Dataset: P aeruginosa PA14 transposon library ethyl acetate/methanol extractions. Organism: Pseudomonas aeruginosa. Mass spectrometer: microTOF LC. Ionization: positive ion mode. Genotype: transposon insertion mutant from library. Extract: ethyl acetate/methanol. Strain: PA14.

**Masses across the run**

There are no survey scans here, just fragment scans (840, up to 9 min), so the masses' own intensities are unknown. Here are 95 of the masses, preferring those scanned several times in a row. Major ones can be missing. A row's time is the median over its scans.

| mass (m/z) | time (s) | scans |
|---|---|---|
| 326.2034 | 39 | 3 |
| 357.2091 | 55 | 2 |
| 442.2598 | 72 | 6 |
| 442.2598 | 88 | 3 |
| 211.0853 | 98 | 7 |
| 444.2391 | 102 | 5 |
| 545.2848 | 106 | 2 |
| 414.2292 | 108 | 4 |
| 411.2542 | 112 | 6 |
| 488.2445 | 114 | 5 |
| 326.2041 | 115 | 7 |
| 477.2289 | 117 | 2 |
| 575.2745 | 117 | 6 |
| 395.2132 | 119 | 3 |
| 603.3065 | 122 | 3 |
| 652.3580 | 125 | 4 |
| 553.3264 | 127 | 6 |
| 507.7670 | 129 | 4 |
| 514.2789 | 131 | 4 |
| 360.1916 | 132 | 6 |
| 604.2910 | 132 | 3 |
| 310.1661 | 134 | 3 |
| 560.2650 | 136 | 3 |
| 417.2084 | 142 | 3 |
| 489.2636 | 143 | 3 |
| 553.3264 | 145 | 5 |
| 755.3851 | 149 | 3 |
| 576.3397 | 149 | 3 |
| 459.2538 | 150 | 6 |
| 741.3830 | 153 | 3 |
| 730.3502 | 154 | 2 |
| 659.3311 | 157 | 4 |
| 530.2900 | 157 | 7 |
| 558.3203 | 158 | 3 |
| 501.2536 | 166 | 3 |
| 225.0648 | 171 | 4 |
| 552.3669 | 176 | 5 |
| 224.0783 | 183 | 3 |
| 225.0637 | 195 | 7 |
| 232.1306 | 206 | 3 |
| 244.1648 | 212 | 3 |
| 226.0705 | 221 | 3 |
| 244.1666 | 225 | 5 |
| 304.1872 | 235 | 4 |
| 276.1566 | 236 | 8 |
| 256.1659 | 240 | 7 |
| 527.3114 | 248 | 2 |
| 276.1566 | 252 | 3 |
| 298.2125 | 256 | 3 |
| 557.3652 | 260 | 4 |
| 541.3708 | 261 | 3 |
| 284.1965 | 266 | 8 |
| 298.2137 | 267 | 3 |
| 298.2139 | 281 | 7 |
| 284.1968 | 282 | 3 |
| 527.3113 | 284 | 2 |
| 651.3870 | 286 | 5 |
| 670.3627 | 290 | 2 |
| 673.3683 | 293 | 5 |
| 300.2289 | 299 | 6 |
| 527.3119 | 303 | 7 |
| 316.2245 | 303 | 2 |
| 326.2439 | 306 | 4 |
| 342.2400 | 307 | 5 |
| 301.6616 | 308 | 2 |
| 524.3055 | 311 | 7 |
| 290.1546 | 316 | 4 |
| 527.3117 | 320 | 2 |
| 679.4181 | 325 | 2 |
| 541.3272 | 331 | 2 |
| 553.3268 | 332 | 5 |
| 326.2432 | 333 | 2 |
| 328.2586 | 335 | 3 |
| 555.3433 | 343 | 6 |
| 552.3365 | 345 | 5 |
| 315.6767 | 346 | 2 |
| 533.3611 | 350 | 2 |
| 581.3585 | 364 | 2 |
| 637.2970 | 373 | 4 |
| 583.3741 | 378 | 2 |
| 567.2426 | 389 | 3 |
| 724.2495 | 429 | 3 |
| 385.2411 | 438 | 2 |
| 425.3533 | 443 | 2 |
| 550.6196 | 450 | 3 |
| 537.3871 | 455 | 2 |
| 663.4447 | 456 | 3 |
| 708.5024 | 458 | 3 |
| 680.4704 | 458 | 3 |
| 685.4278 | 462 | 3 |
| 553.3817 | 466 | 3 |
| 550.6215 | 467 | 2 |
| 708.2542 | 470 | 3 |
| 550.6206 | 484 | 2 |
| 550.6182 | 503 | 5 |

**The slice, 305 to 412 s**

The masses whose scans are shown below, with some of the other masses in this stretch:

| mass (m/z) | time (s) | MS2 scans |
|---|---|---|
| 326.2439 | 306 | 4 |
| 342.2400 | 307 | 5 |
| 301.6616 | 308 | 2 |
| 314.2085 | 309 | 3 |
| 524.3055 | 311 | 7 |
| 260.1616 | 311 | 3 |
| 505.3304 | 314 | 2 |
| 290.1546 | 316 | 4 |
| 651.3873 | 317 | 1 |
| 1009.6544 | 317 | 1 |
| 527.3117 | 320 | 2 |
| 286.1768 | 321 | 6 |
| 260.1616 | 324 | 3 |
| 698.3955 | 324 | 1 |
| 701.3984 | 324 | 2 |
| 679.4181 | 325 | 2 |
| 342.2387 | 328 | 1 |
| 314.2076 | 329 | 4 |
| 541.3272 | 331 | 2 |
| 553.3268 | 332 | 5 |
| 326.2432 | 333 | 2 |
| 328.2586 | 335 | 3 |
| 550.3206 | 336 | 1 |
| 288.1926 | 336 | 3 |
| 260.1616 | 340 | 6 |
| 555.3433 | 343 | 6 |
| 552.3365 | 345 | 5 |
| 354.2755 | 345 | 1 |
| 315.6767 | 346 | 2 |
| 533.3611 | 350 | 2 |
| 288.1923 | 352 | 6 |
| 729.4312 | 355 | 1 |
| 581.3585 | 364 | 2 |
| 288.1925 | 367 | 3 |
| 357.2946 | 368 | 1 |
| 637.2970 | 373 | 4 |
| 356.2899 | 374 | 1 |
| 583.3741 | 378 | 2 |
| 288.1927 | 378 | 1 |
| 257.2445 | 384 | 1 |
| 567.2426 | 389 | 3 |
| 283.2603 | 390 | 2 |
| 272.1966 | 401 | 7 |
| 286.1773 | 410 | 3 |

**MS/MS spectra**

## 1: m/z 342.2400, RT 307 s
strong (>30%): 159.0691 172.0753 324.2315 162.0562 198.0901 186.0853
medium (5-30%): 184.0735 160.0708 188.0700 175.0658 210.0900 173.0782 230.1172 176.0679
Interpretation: Tentative composition C22H32NO2+.
Fragment ions:
- 162.0562 C9H8NO2+
- 172.0753 C11H10NO+
- 188.0700 C11H10NO2+
- 198.0901 C13H12NO+
- 230.1172 C14H16NO2+
- 324.2315 C22H30NO+ (loss of H2O)

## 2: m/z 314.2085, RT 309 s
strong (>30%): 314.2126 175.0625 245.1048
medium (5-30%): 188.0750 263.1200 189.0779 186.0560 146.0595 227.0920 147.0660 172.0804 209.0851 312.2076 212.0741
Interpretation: Tentative composition C20H28NO2+.

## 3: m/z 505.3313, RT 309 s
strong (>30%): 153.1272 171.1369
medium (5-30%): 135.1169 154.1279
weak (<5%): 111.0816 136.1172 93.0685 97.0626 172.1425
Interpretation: [M+H]+ of C26H48O9; probably Rha-C10-C10, CCCCCCCC(CC(=O)O)OC(=O)CC(CCCCCCC)OC1OC(C)C(O)C(O)C1O or a near isomer. Class: Fatty Acyls.
Fragment ions:
- 111.0816 C7H11O+
- 135.1169 C10H15+
- 153.1272 C10H17O+
- 171.1369 C10H19O2+

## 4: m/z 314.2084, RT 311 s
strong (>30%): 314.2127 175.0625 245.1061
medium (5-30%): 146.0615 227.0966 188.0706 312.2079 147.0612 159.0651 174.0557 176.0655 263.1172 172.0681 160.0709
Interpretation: Tentative composition C20H28NO2+.

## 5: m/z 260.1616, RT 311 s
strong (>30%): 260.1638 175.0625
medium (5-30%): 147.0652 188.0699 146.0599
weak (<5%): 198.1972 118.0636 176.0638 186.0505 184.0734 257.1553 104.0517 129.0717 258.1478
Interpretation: Likely formula C16H21NO2 ([M+H]+, ion C16H22NO2+).
Fragment ions:
- 118.0636 C8H8N+
- 146.0599 C9H8NO+
- 188.0699 C11H10NO2+ (loss of C5H12)
- 260.1638 C16H22NO2+ precursor
Chance of each structure for C16H21NO2 [M+H]+:
- 2-heptyl-3-hydroxy-4(1H)-Quinolone, CCCCCCCc1nc2ccccc2c(O)c1O: 0.25
- something else: 0.75

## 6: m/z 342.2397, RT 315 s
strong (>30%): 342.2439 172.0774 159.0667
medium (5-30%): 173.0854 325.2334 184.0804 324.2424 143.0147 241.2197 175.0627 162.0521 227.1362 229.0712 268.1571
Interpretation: Tentative composition C22H32NO2+.

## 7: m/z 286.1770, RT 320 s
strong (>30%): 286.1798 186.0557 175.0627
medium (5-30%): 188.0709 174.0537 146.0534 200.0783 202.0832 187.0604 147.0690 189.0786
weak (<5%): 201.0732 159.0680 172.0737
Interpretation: Likely formula C18H23NO2 ([M+H]+, ion C18H24NO2+).
Fragment ions:
- 172.0737 C11H10NO+
- 174.0537 C10H8NO2+
- 186.0557 C11H8NO2+
- 188.0709 C11H10NO2+ (loss of C7H14)
- 286.1798 C18H24NO2+ precursor
Chance of each structure for C18H23NO2 [M+H]+:
- 1-hydroxy-2-(non-1-en-1-yl)quinolin-4-one, CCCCCCCC=Cc1cc(=O)c2ccccc2n1O: 0.19
- 1-hydroxy-2-[(E)-non-2-enyl]quinolin-4-one, CCCCCCC=CCc1cc(=O)c2ccccc2n1O: 0.04
- something else: 0.77

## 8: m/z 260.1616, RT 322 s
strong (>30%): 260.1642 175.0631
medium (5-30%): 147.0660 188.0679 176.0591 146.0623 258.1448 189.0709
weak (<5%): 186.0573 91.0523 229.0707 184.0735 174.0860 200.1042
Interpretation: [M+H]+ of C16H21NO2; best candidate, uncertain: 2-heptyl-3-hydroxy-4(1H)-Quinolone, CCCCCCCc1nc2ccccc2c(O)c1O.
Fragment ions:
- 91.0523 C7H7+
- 260.1642 C16H22NO2+ precursor
Chance of each structure for C16H21NO2 [M+H]+:
- 2-heptyl-3-hydroxy-4(1H)-Quinolone, CCCCCCCc1nc2ccccc2c(O)c1O: 0.52
- something else: 0.48

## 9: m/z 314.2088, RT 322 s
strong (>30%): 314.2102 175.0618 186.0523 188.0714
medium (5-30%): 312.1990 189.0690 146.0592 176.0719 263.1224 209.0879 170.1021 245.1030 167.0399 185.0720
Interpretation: Tentative composition C20H28NO2+.

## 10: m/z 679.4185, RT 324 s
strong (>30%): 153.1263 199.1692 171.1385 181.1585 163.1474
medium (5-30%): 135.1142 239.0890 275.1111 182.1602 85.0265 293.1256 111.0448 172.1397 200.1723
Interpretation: [M+H]+ of C34H62O13; a weak lead is CCCCCCCCCC(CC(=O)OC(CCCCCCC)CC(=O)O)OC1OC(C)C(O)C(O)C1OC1OC(C)C(O)C(O)C1O or something close to it. Class: Fatty Acyls.
Fragment ions:
- 85.0265 C4H5O2+
- 111.0448 C6H7O2+
- 153.1263 C10H17O+
- 163.1474 C12H19+
- 171.1385 C10H19O2+
- 181.1585 C12H21O+
- 199.1692 C12H23O2+
- 239.0890 C12H15O5+
- 275.1111 C12H19O7+
- 293.1256 C12H21O8+
Chance of each structure for C34H62O13 [M+H]+:
- CCCCCCCCCC(CC(=O)OC(CCCCCCC)CC(=O)O)OC1OC(C)C(O)C(O)C1OC1OC(C)C(O)C(O)C1O: 0.18
- CCCCCCCCCC(CC(=O)O)OC(=O)CC(CCCCCCC)OC1OC(C)C(O)C(O)C1OC1OC(C)C(O)C(O)C1O: 0.14
- something else: 0.68

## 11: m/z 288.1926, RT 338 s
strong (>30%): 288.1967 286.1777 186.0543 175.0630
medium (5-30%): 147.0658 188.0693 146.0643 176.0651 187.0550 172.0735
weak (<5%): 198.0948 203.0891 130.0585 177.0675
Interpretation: The ion is C18H26NO2+.

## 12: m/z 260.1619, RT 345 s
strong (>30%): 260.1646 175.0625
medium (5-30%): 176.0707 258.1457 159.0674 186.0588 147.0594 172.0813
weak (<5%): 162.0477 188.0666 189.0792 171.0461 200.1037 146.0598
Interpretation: Likely formula C16H21NO2 ([M+H]+, ion C16H22NO2+).
Fragment ions:
- 146.0598 C9H8NO+
- 176.0707 C10H10NO2+ (loss of C6H12)
- 260.1646 C16H22NO2+ precursor
Chance of each structure for C16H21NO2 [M+H]+:
- 2-heptyl-3-hydroxy-4(1H)-Quinolone, CCCCCCCc1nc2ccccc2c(O)c1O: 0.23
- something else: 0.77

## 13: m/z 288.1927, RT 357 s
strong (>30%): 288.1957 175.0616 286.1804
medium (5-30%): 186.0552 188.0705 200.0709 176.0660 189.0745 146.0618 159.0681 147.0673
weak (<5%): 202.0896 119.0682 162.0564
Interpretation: Tentative composition C18H26NO2+.

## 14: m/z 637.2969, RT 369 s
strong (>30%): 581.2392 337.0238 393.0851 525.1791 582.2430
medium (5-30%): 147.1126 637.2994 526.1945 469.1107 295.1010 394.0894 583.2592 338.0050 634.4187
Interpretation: [M+Na]+ of C23H46N6O13; a weak lead is Neomycin, NCC1OC(OC2C(CO)OC(OC3C(O)C(N)CC(N)C3OC3OC(CN)C(O)C(O)C3N)C2O)C(N)C(O)C1O or something close to it. This scan alone may not settle the call.
Fragment ions:
- 469.1107 C11H22N6NaO13+
- 525.1791 C15H30N6NaO13+
- 581.2392 C19H38N6NaO13+ (loss of C4H8)
- 637.2994 C23H46N6NaO13+ precursor
Chance of each structure for C23H46N6O13 [M+Na]+:
- Neomycin, NCC1OC(OC2C(CO)OC(OC3C(O)C(N)CC(N)C3OC3OC(CN)C(O)C(O)C3N)C2O)C(N)C(O)C1O: 0.36
- something else: 0.64

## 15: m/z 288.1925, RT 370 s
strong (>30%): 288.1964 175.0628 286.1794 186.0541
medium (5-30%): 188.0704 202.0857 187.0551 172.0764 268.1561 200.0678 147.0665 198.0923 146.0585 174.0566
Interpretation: The ion is C18H26NO2+.

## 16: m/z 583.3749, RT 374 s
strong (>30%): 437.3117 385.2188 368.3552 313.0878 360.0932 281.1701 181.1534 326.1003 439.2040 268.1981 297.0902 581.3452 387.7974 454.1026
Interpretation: Tentative composition C30H54NaO9+. What was isolated is the M+2 isotope of that ion.

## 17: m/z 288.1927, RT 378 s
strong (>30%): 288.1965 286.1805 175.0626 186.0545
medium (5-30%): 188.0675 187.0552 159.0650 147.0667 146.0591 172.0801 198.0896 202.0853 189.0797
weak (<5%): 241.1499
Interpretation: The ion is C18H26NO2+.

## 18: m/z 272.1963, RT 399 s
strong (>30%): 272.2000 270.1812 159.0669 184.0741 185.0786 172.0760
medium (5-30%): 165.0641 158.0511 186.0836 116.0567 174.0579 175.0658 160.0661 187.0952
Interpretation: Likely magnesium adduct ion: MgC13H27N3Na+. This scan alone may not settle the call.

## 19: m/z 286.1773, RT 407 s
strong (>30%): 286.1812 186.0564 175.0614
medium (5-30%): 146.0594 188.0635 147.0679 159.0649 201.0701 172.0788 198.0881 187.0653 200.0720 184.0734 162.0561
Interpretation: Likely formula C18H23NO2 ([M+H]+, ion C18H24NO2+).
Fragment ions:
- 146.0594 C9H8NO+
- 162.0561 C9H8NO2+
- 186.0564 C11H8NO2+
- 200.0720 C12H10NO2+ (loss of C6H14)
- 286.1812 C18H24NO2+ precursor
Chance of each structure for C18H23NO2 [M+H]+:
- 1-hydroxy-2-(non-1-en-1-yl)quinolin-4-one, CCCCCCCC=Cc1cc(=O)c2ccccc2n1O: 0.19
- 1-hydroxy-2-[(E)-non-2-enyl]quinolin-4-one, CCCCCCC=CCc1cc(=O)c2ccccc2n1O: 0.04
- something else: 0.77

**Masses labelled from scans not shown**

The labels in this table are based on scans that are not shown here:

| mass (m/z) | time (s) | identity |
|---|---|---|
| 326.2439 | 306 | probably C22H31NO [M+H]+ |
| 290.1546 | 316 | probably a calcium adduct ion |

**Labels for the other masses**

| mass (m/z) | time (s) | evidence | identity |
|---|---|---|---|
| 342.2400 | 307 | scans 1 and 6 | tentatively C22H32NO2+ |
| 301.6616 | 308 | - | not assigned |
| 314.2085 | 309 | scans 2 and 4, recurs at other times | tentatively C20H28NO2+ (perhaps background, or a peak's tail) |
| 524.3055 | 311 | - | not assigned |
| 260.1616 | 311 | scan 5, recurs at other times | probably C16H21NO2 [M+H]+ (perhaps background, or a peak's tail) |
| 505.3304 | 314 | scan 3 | likely Rha-C10-C10 or an isomer, C26H48O9 [M+H]+ |
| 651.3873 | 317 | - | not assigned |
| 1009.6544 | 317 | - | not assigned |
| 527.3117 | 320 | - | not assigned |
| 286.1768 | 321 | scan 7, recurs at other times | probably C18H23NO2 [M+H]+ (perhaps background, or a peak's tail) |
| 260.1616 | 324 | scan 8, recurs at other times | tentatively 2-heptyl-3-hydroxy-4(1H)-Quinolone, C16H21NO2 [M+H]+ (perhaps background, or a peak's tail) |
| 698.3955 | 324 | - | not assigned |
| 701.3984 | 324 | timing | probably [M+Na]+ of the molecule that gives 679.4181 (C34H62O13) |
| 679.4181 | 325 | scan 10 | tentatively CCCCCCCCCC(CC(=O)OC(CCCCCCC)CC(=O)O)OC1OC(C)C(O)C(O)C1OC1OC(C)C(O)C(O)C1O or an isomer, C34H62O13 [M+H]+ |
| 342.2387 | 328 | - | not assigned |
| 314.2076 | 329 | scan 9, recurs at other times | tentatively C20H28NO2+ (perhaps background, or a peak's tail) |
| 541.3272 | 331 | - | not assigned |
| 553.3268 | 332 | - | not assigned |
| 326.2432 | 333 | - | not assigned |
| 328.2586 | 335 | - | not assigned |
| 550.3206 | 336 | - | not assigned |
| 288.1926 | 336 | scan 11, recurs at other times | probably C18H26NO2+ (perhaps background, or a peak's tail) |
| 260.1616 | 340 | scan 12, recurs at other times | probably C16H21NO2 [M+H]+ (perhaps background, or a peak's tail) |
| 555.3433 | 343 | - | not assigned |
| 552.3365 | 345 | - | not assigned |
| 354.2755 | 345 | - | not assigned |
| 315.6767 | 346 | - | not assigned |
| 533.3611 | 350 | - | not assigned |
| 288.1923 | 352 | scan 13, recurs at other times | tentatively C18H26NO2+ (perhaps background, or a peak's tail) |
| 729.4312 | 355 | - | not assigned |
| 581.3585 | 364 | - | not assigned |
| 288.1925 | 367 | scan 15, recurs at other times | probably C18H26NO2+ (perhaps background, or a peak's tail) |
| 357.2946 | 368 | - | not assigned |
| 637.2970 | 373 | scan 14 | tentatively Neomycin or an isomer, C23H46N6O13 [M+Na]+ |
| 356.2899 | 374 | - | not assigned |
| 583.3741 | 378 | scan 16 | perhaps an isotope peak of C30H54NaO9+ |
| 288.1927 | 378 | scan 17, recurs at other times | probably C18H26NO2+ (perhaps background, or a peak's tail) |
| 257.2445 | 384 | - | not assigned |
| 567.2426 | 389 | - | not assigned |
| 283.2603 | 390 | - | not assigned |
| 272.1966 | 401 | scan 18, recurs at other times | probably a magnesium adduct ion (perhaps background, or a peak's tail) |
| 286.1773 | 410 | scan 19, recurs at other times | probably C18H23NO2 [M+H]+ (perhaps background, or a peak's tail) |

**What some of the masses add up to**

- At 325 s, 2 masses probably come from one molecule, tentatively CCCCCCCCCC(CC(=O)OC(CCCCCCC)CC(=O)O)OC1OC(C)C(O)C(O)C1OC1OC(C)C(O)C(O)C1O or an isomer (C34H62O13): 679.4181 [M+H]+ and 701.3984 [M+Na]+.